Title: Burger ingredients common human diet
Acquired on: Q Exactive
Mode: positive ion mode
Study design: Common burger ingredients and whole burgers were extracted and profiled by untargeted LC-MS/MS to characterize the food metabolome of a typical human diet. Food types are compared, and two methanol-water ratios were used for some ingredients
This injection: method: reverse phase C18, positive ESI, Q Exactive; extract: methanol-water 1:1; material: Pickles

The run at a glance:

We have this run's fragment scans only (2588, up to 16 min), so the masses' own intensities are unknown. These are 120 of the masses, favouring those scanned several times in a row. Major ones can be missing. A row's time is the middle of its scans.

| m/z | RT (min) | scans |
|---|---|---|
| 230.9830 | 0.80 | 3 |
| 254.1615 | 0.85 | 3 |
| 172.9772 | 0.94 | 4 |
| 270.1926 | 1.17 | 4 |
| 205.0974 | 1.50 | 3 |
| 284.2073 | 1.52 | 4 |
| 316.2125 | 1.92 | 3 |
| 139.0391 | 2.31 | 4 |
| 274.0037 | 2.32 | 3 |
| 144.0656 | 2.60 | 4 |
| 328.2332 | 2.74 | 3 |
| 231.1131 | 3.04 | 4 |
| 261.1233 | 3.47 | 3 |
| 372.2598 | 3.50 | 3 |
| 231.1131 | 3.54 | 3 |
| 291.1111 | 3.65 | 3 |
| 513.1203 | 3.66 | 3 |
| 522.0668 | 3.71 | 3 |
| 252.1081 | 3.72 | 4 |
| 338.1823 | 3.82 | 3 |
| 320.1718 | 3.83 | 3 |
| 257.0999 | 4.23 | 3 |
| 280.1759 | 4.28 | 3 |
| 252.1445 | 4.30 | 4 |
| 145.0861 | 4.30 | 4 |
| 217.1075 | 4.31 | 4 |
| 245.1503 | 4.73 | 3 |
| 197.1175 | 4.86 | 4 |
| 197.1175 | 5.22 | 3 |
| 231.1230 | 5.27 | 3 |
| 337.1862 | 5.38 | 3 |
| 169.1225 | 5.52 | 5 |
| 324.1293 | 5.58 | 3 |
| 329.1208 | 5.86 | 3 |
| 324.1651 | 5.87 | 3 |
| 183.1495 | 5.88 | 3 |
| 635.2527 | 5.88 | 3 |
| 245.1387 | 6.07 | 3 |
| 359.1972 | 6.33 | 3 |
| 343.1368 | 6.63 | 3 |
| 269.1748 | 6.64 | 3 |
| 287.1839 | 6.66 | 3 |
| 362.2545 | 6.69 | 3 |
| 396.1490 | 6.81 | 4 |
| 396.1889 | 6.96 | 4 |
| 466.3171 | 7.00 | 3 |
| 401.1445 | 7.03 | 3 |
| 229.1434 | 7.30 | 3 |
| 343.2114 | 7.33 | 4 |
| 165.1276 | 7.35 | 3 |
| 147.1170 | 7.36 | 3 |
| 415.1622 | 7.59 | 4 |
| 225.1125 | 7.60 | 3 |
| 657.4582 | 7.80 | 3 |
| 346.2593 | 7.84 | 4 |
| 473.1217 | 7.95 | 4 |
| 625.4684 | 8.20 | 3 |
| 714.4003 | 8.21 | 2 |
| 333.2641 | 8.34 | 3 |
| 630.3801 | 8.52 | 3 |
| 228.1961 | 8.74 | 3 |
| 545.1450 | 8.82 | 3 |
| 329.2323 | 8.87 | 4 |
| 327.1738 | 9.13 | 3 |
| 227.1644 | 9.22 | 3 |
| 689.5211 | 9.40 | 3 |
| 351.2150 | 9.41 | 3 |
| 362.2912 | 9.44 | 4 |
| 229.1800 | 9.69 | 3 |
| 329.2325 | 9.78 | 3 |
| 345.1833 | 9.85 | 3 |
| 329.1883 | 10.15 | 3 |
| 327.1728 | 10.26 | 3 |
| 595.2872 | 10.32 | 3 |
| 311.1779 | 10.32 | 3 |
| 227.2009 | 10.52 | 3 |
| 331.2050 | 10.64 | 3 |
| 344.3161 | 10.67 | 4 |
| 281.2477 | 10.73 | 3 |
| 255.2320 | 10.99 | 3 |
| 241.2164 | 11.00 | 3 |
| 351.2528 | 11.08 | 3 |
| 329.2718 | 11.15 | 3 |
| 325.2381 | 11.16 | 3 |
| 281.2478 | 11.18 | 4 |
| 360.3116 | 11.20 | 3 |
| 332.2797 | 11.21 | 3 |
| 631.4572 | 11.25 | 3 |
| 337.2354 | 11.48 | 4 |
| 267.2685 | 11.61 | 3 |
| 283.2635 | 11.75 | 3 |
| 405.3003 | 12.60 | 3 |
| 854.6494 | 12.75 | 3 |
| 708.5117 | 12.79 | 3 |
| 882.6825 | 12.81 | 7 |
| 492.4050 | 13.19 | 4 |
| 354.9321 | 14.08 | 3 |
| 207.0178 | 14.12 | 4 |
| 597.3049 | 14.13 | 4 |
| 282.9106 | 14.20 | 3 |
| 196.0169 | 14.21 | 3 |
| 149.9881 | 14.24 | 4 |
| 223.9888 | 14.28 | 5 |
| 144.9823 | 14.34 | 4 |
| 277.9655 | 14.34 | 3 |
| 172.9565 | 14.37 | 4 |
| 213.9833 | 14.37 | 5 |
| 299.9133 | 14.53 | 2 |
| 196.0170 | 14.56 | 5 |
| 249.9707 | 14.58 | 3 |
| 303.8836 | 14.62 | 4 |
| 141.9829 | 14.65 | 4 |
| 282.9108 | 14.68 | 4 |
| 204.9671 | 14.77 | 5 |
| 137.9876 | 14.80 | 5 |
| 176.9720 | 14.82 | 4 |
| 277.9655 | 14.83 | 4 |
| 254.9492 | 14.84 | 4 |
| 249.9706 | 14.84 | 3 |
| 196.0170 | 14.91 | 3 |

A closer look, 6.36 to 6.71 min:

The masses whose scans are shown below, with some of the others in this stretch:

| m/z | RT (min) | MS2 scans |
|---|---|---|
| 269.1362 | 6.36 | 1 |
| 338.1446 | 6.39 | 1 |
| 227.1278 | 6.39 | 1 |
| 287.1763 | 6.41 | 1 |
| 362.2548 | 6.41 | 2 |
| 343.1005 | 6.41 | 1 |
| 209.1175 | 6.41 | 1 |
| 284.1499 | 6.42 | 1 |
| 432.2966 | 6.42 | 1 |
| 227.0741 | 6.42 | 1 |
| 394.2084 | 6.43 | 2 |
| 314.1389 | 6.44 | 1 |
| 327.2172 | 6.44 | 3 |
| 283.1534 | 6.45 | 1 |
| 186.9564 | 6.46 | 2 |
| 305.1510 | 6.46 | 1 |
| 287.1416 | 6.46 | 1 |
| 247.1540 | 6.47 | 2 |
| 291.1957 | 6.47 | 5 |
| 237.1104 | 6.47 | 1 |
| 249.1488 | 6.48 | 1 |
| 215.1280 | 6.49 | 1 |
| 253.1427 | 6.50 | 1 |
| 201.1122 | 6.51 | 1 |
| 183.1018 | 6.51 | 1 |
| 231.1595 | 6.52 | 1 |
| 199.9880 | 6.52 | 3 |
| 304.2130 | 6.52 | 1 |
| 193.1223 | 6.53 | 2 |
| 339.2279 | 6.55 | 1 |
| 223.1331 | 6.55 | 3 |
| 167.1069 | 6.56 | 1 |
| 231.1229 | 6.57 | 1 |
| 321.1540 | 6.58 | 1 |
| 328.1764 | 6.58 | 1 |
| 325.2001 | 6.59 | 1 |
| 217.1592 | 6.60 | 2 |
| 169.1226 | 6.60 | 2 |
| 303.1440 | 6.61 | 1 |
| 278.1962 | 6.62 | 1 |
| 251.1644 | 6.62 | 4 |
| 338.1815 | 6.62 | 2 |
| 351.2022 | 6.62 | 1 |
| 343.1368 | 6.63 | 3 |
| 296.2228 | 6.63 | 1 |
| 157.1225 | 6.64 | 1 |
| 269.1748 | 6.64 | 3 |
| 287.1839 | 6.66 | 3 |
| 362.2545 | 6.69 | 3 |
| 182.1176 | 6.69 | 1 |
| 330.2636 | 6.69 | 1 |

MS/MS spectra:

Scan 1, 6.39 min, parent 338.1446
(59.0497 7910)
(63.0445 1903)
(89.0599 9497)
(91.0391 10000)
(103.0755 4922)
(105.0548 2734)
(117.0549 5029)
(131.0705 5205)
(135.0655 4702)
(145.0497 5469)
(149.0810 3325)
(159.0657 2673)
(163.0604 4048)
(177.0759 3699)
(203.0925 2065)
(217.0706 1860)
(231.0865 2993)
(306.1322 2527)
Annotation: The ion is C13H24NO9+. Confidence 0.98. Class: Carboxylic acids and derivatives.
Fragment ions: 59.0497 C3H7O+; 63.0445 C2H7O2+; 89.0599 C4H9O2+; 91.0391 C3H7O3+; 103.0755 C5H11O2+; 105.0548 C4H9O3+; 117.0549 C5H9O3+; 131.0705 C6H11O3+; 135.0655 C5H11O4+; 145.0497 C6H9O4+; 149.0810 C6H13O4+; 159.0657 C7H11O4+; 163.0604 C6H11O5+; 177.0759 C7H13O5+; 203.0925 C9H15O5+; 217.0706 C9H13O6+; 231.0865 C10H15O6+

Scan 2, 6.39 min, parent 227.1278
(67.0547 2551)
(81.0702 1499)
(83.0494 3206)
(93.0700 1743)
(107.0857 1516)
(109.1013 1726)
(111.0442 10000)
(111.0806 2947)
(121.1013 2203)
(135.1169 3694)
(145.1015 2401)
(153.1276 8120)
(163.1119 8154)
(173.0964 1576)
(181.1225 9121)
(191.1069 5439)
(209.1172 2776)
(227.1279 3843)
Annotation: The ion is C12H19O4+. Confidence 1.00.
Fragment ions: 67.0547 C5H7+; 81.0702 C6H9+; 83.0494 C5H7O+; 93.0700 C7H9+; 107.0857 C8H11+; 109.1013 C8H13+; 111.0442 C6H7O2+; 111.0806 C7H11O+; 145.1015 C11H13+; 153.1276 C10H17O+; 163.1119 C11H15O+; 173.0964 C12H13O+; 181.1225 C11H17O2+; 191.1069 C12H15O2+; 209.1172 C12H17O3+; 227.1279 C12H19O4+ (precursor)

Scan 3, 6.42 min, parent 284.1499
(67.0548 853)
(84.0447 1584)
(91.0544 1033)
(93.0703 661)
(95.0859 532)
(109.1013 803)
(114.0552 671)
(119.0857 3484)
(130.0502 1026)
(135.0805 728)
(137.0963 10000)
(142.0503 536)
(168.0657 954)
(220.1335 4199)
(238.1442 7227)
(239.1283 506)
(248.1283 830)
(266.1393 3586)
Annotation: The ion is C14H22NO5+. Confidence 0.99. Class: Carboxylic acids and derivatives.
Fragment ions: 67.0548 C5H7+; 84.0447 C4H6NO+; 91.0544 C7H7+; 93.0703 C7H9+; 95.0859 C7H11+; 109.1013 C8H13+; 114.0552 C5H8NO2+; 119.0857 C9H11+; 130.0502 C5H8NO3+; 135.0805 C9H11O+; 137.0963 C9H13O+; 142.0503 C6H8NO3+; 168.0657 C8H10NO3+; 220.1335 C13H18NO2+; 238.1442 C13H20NO3+; 239.1283 C13H19O4+; 248.1283 C14H18NO3+; 266.1393 C14H20NO4+

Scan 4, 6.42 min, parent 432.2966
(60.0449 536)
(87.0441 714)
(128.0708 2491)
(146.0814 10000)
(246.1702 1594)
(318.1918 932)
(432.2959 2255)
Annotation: Tentative composition C22H42NO7+. Confidence 0.76.
Fragment ions: 60.0449 C2H6NO+; 87.0441 C4H7O2+; 128.0708 C6H10NO2+; 146.0814 C6H12NO3+; 246.1702 C12H24NO4+; 318.1918 C15H28NO6+; 432.2959 C22H42NO7+ (precursor)

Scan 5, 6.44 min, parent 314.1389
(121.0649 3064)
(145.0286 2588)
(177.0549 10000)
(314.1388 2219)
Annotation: The ion is C18H20NO4+. Confidence 1.00. Class: Phenols.
Fragment ions: 121.0649 C8H9O+; 145.0286 C9H5O2+; 177.0549 C10H9O3+; 314.1388 C18H20NO4+ (precursor)

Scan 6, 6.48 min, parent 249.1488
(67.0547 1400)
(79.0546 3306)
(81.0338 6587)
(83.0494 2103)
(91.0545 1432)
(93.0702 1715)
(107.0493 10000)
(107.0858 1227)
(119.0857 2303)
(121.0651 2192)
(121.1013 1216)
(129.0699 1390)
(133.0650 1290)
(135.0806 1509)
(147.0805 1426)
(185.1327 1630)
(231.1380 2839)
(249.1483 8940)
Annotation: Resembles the [M+H-H2O]+ spectrum of 7-hydroxy-1,4a-dimethyl-9-oxo-7-propan-2-yl-2,3,4,4b,5,6,10,10a-octahydrophenanthrene-1-carboxylic acid (CC(C)C1(O)C=C2C(=O)CC3C(C)(C(=O)O)CCCC3(C)C2CC1, m/z 317.2111); the precursor differs by -C5H8. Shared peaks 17, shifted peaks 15. Ion formula C15H21O3+. The scaffold is a hypothesis.
Fragment ions: 79.0546 C6H7+; 81.0338 C5H5O+; 91.0545 C7H7+; 93.0702 C7H9+; 107.0493 C7H7O+; 107.0858 C8H11+; 119.0857 C9H11+; 121.0651 C8H9O+; 129.0699 C10H9+; 133.0650 C9H9O+; 147.0805 C10H11O+; 185.1327 C14H17+; 231.1380 C15H19O2+; 249.1483 C15H21O3+ (precursor)

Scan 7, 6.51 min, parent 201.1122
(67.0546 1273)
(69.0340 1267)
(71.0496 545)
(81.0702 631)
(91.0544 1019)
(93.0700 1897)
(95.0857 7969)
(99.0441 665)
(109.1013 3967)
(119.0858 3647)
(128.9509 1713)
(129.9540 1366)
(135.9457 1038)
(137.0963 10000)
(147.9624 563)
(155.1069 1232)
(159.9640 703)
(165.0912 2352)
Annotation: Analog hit: Azelaic acid | O=C(O)CCCCCCCC(=O)O | [M+H]+ | delta +12.0000 | +C. 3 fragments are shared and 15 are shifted. So [M+H]+ of C10H16O4. The formula is firmer than the structure.
Fragment ions: 67.0546 C5H7+; 69.0340 C4H5O+; 71.0496 C4H7O+; 81.0702 C6H9+; 91.0544 C7H7+; 93.0700 C7H9+; 95.0857 C7H11+; 99.0441 C5H7O2+; 109.1013 C8H13+; 119.0858 C9H11+; 137.0963 C9H13O+; 155.1069 C9H15O2+; 165.0912 C10H13O2+

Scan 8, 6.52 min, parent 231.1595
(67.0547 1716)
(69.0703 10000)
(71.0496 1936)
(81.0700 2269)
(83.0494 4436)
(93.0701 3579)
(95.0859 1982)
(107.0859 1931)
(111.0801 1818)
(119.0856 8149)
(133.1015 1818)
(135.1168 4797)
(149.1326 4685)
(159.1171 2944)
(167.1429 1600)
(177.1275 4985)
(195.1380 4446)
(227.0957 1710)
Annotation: C12H23O4+; most likely C12H22O4 as [M+H]+. No structure assigned. Confidence 0.94.
Fragment ions: 67.0547 C5H7+; 69.0703 C5H9+; 71.0496 C4H7O+; 81.0700 C6H9+; 83.0494 C5H7O+; 93.0701 C7H9+; 95.0859 C7H11+; 107.0859 C8H11+; 111.0801 C7H11O+; 119.0856 C9H11+; 149.1326 C11H17+; 159.1171 C12H15+; 167.1429 C11H19O+; 177.1275 C12H17O+; 195.1380 C12H19O2+

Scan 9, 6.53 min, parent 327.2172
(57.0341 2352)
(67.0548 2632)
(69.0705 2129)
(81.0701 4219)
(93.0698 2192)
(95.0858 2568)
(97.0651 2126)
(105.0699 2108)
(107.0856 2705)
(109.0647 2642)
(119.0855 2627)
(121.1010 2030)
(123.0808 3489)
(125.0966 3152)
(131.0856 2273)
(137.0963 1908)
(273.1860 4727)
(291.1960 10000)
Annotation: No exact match. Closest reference: FA 18:2;O3 ([M+H-H2O]+ 311.2217), shifted by +15.9949 (+O). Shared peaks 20, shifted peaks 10. That gives C18H31O5+. The scaffold is a hypothesis.
Fragment ions: 67.0548 C5H7+; 69.0705 C5H9+; 81.0701 C6H9+; 93.0698 C7H9+; 95.0858 C7H11+; 97.0651 C6H9O+; 105.0699 C8H9+; 107.0856 C8H11+; 109.0647 C7H9O+; 119.0855 C9H11+; 123.0808 C8H11O+; 125.0966 C8H13O+; 131.0856 C10H11+; 137.0963 C9H13O+; 273.1860 C18H25O2+; 291.1960 C18H27O3+

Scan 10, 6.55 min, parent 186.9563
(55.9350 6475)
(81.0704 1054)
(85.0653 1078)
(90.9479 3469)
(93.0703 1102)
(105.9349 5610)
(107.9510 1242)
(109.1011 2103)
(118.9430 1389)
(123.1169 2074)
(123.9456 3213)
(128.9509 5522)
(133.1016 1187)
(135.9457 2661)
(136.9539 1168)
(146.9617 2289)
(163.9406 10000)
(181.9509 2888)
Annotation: Likely inorganic or metal-containing ion. Confidence 0.80.

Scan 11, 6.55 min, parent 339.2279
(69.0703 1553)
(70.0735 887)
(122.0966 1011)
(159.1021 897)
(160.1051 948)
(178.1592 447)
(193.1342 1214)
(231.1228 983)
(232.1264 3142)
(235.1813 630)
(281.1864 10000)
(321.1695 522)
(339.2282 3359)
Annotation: Tentative composition C18H31N2O4+. Confidence 0.79.
Fragment ions: 69.0703 C5H9+; 122.0966 C8H12N+; 159.1021 C8H15O3+; 178.1592 C12H20N+; 193.1342 C11H17N2O+; 235.1813 C14H23N2O+; 281.1864 C15H25N2O3+; 339.2282 C18H31N2O4+ (precursor)

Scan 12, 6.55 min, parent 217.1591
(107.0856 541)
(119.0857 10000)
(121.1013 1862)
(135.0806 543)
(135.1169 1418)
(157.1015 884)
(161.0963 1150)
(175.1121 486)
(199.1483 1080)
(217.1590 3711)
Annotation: The ion is C15H21O+. Confidence 1.00. Class: Prenol lipids.
Fragment ions: 107.0856 C8H11+; 119.0857 C9H11+; 135.0806 C9H11O+; 157.1015 C12H13+; 161.0963 C11H13O+; 175.1121 C12H15O+; 199.1483 C15H19+; 217.1590 C15H21O+ (precursor)

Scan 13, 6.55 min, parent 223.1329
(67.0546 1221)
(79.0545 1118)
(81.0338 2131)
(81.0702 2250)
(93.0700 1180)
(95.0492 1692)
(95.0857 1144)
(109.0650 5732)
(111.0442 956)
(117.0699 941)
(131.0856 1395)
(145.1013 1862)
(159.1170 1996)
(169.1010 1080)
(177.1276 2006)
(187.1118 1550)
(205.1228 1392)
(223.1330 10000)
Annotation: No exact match. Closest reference: Rupestonic acid, C=C(C(=O)O)C1CCC(C)C2CC(=O)C(C)=C2C1 ([M+H]+ 249.1485), shifted by -26.0157 (-C2H2). (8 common, 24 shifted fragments) So [M+H]+ of C13H18O3. The scaffold is a hypothesis.
Fragment ions: 67.0546 C5H7+; 79.0545 C6H7+; 81.0702 C6H9+; 93.0700 C7H9+; 95.0492 C6H7O+; 95.0857 C7H11+; 109.0650 C7H9O+; 117.0699 C9H9+; 131.0856 C10H11+; 145.1013 C11H13+; 159.1170 C12H15+; 169.1010 C13H13+; 177.1276 C12H17O+; 187.1118 C13H15O+; 205.1228 C13H17O2+; 223.1330 C13H19O3+ (precursor)

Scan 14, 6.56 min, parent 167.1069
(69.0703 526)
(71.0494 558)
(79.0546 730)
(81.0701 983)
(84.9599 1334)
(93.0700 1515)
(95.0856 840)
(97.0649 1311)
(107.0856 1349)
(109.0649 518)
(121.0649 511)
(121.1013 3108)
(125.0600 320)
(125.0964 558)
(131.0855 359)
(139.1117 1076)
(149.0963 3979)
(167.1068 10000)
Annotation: The ion is C10H15O2+. Confidence 1.00.
Fragment ions: 69.0703 C5H9+; 71.0494 C4H7O+; 79.0546 C6H7+; 81.0701 C6H9+; 93.0700 C7H9+; 95.0856 C7H11+; 97.0649 C6H9O+; 107.0856 C8H11+; 109.0649 C7H9O+; 121.0649 C8H9O+; 125.0600 C7H9O2+; 125.0964 C8H13O+; 131.0855 C10H11+; 139.1117 C9H15O+; 149.0963 C10H13O+; 167.1068 C10H15O2+ (precursor)

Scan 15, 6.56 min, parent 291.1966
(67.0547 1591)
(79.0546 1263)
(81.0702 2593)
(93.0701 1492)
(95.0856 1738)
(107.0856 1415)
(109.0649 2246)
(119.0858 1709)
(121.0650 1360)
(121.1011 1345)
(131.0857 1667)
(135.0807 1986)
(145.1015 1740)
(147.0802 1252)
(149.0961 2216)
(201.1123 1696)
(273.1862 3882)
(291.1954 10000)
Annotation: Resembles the [M+H-H2O]+ spectrum of FA 18:3;O2 (m/z 293.2111); the precursor differs by -H2. 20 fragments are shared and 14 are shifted. That gives C18H27O3+. The scaffold is a hypothesis.
Fragment ions: 67.0547 C5H7+; 79.0546 C6H7+; 81.0702 C6H9+; 93.0701 C7H9+; 95.0856 C7H11+; 107.0856 C8H11+; 109.0649 C7H9O+; 119.0858 C9H11+; 121.0650 C8H9O+; 131.0857 C10H11+; 135.0807 C9H11O+; 145.1015 C11H13+; 147.0802 C10H11O+; 149.0961 C10H13O+; 273.1862 C18H25O2+; 291.1954 C18H27O3+ (precursor)

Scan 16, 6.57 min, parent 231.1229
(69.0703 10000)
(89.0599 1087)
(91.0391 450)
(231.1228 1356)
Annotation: The ion is C11H19O5+. Confidence 0.99.
Fragment ions: 69.0703 C5H9+; 89.0599 C4H9O2+; 91.0391 C3H7O3+; 231.1228 C11H19O5+ (precursor)

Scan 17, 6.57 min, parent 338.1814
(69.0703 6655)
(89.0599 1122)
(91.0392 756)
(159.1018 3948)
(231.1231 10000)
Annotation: C14H28NO8+; most likely C14H24O8 as [M+NH4]+. No structure assigned. Confidence 0.99.
Fragment ions: 69.0703 C5H9+; 89.0599 C4H9O2+; 91.0392 C3H7O3+; 159.1018 C8H15O3+; 231.1231 C11H19O5+

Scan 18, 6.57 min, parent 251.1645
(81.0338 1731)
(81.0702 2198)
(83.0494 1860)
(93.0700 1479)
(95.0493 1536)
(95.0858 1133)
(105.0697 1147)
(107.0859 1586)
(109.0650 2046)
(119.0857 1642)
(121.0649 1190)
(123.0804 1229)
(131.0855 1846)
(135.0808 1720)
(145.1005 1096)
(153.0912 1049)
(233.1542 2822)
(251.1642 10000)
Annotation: The ion is C15H23O3+. Confidence 1.00.
Fragment ions: 81.0338 C5H5O+; 81.0702 C6H9+; 83.0494 C5H7O+; 93.0700 C7H9+; 95.0493 C6H7O+; 95.0858 C7H11+; 105.0697 C8H9+; 107.0859 C8H11+; 109.0650 C7H9O+; 119.0857 C9H11+; 121.0649 C8H9O+; 123.0804 C8H11O+; 131.0855 C10H11+; 135.0808 C9H11O+; 145.1005 C11H13+; 153.0912 C9H13O2+; 233.1542 C15H21O2+; 251.1642 C15H23O3+ (precursor)

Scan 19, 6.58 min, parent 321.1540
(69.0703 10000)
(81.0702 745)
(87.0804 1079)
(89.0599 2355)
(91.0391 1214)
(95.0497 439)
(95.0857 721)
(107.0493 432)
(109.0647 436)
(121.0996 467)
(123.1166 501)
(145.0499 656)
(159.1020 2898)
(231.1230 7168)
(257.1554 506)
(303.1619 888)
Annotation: Elutes with scan 17, and together they fit one molecule, C14H24O8, as [M+NH4]+ there and [M+H]+ here. So this ion is probably C14H25O8+.
Fragment ions: 69.0703 C5H9+; 81.0702 C6H9+; 87.0804 C5H11O+; 89.0599 C4H9O2+; 91.0391 C3H7O3+; 95.0497 C6H7O+; 95.0857 C7H11+; 107.0493 C7H7O+; 109.0647 C7H9O+; 123.1166 C9H15+; 145.0499 C6H9O4+; 159.1020 C8H15O3+; 231.1230 C11H19O5+

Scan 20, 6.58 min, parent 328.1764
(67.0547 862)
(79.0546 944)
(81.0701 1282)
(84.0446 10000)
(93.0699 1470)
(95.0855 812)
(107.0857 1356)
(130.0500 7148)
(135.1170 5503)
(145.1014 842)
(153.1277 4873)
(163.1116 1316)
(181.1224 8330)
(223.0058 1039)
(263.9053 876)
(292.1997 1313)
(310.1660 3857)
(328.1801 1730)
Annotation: Tentative composition C16H26NO6+. Confidence 0.70.
Fragment ions: 67.0547 C5H7+; 79.0546 C6H7+; 81.0701 C6H9+; 84.0446 C4H6NO+; 93.0699 C7H9+; 95.0855 C7H11+; 107.0857 C8H11+; 130.0500 C5H8NO3+; 145.1014 C11H13+; 153.1277 C10H17O+; 163.1116 C11H15O+; 181.1224 C11H17O2+; 310.1660 C16H24NO5+

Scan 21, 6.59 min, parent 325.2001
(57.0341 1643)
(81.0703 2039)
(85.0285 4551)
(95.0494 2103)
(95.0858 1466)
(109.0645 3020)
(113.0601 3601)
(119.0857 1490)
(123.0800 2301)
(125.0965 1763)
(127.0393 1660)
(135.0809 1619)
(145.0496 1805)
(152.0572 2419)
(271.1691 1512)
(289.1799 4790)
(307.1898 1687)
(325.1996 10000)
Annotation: The ion is C18H29O5+. Confidence 0.98.
Fragment ions: 57.0341 C3H5O+; 81.0703 C6H9+; 85.0285 C4H5O2+; 95.0494 C6H7O+; 95.0858 C7H11+; 109.0645 C7H9O+; 113.0601 C6H9O2+; 119.0857 C9H11+; 123.0800 C8H11O+; 125.0965 C8H13O+; 127.0393 C6H7O3+; 135.0809 C9H11O+; 145.0496 C6H9O4+; 271.1691 C18H23O2+; 289.1799 C18H25O3+; 307.1898 C18H27O4+; 325.1996 C18H29O5+ (precursor)

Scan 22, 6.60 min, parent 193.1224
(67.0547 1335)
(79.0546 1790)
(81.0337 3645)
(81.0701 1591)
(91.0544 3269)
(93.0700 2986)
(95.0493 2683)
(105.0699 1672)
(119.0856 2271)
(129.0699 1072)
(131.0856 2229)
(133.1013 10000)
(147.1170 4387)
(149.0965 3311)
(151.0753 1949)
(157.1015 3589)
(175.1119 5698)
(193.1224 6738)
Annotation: The ion is C12H17O2+. Confidence 1.00.
Fragment ions: 67.0547 C5H7+; 79.0546 C6H7+; 81.0337 C5H5O+; 81.0701 C6H9+; 91.0544 C7H7+; 93.0700 C7H9+; 95.0493 C6H7O+; 105.0699 C8H9+; 119.0856 C9H11+; 129.0699 C10H9+; 131.0856 C10H11+; 147.1170 C11H15+; 149.0965 C10H13O+; 151.0753 C9H11O2+; 157.1015 C12H13+; 175.1119 C12H15O+; 193.1224 C12H17O2+ (precursor)

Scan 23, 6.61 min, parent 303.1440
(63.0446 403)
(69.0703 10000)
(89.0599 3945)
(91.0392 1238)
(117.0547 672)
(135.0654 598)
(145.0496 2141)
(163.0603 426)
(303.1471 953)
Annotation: Comes out with scan 17, and together they fit one molecule, C14H24O8, as [M+NH4]+ there and [M+H-H2O]+ here. The ion is then C14H23O7+.
Fragment ions: 63.0446 C2H7O2+; 69.0703 C5H9+; 89.0599 C4H9O2+; 91.0392 C3H7O3+; 117.0547 C5H9O3+; 135.0654 C5H11O4+; 145.0496 C6H9O4+; 163.0603 C6H11O5+; 303.1471 C14H23O7+ (precursor)

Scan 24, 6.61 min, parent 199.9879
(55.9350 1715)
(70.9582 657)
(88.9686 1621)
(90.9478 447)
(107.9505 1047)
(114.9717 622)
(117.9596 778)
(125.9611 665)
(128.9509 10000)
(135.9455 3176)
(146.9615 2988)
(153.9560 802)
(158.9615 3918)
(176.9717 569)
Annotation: Likely inorganic or metal-containing ion. Confidence 0.80.

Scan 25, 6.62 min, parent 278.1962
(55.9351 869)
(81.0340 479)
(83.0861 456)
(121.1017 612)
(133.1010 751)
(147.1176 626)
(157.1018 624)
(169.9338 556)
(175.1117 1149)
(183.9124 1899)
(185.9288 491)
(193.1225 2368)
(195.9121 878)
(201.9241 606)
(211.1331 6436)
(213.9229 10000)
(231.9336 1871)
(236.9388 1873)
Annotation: Tentative composition C13H28NO5+. This spectrum alone may not be enough to confirm it. Much of the strong signal is not assigned to this ion.

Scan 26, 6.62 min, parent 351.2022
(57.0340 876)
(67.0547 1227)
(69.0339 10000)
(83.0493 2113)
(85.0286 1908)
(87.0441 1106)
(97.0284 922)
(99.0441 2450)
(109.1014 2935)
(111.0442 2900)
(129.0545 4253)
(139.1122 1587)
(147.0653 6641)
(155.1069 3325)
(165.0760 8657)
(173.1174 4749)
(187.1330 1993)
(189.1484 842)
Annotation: Tentative formulas, best first: C16H31O8+ 0.85. The first would be C16H30O8 as [M+H]+. If C16H31O8+: fragment formulas: 189.1484 C10H21O3+, 187.1330 C10H19O3+, 173.1174 C9H17O3+, 165.0760 C6H13O5+, 155.1069 C9H15O2+, 147.0653 C6H11O4+, 139.1122 C9H15O+, 129.0545 C6H9O3+, 111.0442 C6H7O2+, 109.1014 C8H13+, 99.0441 C5H7O2+, 97.0284 C5H5O2+, 87.0441 C4H7O2+, 85.0286 C4H5O2+, 83.0493 C5H7O+, 69.0339 C4H5O+, 67.0547 C5H7+, 57.0340 C3H5O+.

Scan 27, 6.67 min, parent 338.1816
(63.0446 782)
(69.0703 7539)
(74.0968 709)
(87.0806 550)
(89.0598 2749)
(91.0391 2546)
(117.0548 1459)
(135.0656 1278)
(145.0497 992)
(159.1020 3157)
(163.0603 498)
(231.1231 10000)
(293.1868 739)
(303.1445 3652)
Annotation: C14H28NO8+; most likely C14H24O8 as [M+NH4]+. No structure assigned. Confidence 0.99. Class: Peptidomimetics.
Fragment ions: 63.0446 C2H7O2+; 69.0703 C5H9+; 87.0806 C5H11O+; 89.0598 C4H9O2+; 91.0391 C3H7O3+; 117.0548 C5H9O3+; 135.0656 C5H11O4+; 145.0497 C6H9O4+; 159.1020 C8H15O3+; 163.0603 C6H11O5+; 231.1231 C11H19O5+; 303.1445 C14H23O7+

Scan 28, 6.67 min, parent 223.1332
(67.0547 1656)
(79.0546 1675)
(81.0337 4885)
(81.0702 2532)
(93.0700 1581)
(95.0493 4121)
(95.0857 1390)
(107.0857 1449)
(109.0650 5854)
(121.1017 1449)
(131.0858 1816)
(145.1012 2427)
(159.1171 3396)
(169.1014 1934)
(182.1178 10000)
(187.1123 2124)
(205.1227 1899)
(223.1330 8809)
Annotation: The ion is C13H19O3+. Confidence 1.00.
Fragment ions: 67.0547 C5H7+; 79.0546 C6H7+; 81.0337 C5H5O+; 81.0702 C6H9+; 93.0700 C7H9+; 95.0493 C6H7O+; 95.0857 C7H11+; 107.0857 C8H11+; 109.0650 C7H9O+; 131.0858 C10H11+; 145.1012 C11H13+; 159.1171 C12H15+; 169.1014 C13H13+; 187.1123 C13H15O+; 205.1227 C13H17O2+; 223.1330 C13H19O3+ (precursor)

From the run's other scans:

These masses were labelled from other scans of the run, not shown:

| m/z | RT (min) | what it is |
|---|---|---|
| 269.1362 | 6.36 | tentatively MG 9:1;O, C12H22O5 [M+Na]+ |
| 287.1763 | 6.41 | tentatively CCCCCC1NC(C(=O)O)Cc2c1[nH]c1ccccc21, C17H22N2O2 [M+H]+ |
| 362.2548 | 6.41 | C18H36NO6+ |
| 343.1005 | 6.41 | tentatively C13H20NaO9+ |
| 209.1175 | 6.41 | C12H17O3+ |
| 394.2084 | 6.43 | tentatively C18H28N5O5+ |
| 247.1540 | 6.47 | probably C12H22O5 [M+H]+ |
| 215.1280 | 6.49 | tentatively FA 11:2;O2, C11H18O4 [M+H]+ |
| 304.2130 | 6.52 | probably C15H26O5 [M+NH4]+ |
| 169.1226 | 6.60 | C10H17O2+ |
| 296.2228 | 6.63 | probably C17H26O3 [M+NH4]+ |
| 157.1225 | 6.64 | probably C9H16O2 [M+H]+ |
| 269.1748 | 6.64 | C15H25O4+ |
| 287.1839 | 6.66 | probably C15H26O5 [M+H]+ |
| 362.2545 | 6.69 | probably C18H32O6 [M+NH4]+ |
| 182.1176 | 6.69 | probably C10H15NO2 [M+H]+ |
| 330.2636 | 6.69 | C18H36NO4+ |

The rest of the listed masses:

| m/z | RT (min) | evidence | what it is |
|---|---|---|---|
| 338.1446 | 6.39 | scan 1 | C13H24NO9+ |
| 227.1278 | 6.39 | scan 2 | C12H19O4+ |
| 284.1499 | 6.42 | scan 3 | C14H22NO5+ |
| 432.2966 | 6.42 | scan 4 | tentatively C22H42NO7+ |
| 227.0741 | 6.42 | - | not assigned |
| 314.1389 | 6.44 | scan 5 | C18H20NO4+ |
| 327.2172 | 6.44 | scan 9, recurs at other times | C18H31O5+ (perhaps background, or a peak's tail) |
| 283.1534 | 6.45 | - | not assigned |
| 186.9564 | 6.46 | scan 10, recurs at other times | probably an inorganic or metal-containing ion (perhaps background, or a peak's tail) |
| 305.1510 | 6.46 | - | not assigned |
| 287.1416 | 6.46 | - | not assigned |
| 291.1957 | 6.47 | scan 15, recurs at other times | C18H27O3+ (perhaps background, or a peak's tail) |
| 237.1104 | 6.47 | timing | probably [M+Na]+ of the molecule that gives 215.1280 (tentatively FA 11:2;O2) |
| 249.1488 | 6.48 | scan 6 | C15H21O3+ |
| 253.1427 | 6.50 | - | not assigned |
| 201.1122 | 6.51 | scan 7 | probably C10H16O4 [M+H]+ |
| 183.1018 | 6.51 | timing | probably [M+H-H2O]+ of the molecule that gives 201.1122 (C10H16O4) |
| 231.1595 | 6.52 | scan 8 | probably C12H22O4 [M+H]+ |
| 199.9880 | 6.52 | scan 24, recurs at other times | probably an inorganic or metal-containing ion (perhaps background, or a peak's tail) |
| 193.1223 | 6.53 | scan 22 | C12H17O2+ |
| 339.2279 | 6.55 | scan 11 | tentatively C18H31N2O4+ |
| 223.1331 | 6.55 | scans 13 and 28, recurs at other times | probably C13H18O3 [M+H]+ (perhaps background, or a peak's tail) |
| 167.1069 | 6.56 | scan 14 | C10H15O2+ |
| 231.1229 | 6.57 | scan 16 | C11H19O5+ |
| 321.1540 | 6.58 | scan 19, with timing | probably [M+H]+ of the molecule that gives 338.1815 (C14H24O8) |
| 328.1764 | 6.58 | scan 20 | tentatively C16H26NO6+ |
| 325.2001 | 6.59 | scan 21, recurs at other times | C18H29O5+ (perhaps background, or a peak's tail) |
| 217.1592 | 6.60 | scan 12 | C15H21O+ |
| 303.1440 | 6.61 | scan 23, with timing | probably [M+H-H2O]+ of the molecule that gives 338.1815 (C14H24O8) |
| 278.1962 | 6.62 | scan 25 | tentatively C13H28NO5+ (the spectrum may be mixed) |
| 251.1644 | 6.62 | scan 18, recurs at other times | C15H23O3+ (perhaps background, or a peak's tail) |
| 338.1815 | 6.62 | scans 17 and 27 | probably C14H24O8 [M+NH4]+ |
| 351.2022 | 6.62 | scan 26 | not assigned |
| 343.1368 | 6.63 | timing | probably [M+Na]+ of the molecule that gives 338.1815 (C14H24O8) |

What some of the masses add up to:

- At 6.49 min, 2 masses probably come from one molecule, tentatively FA 11:2;O2 (C11H18O4): 215.1280 [M+H]+ and 237.1104 [M+Na]+.
- At 6.51 min, 2 masses probably come from one molecule, C10H16O4: 201.1122 [M+H]+ and 183.1018 [M+H-H2O]+.
- At 6.62 min, 4 masses probably come from one molecule, C14H24O8: 338.1815 [M+NH4]+, 321.1540 [M+H]+, 343.1368 [M+Na]+ and 303.1440 [M+H-H2O]+.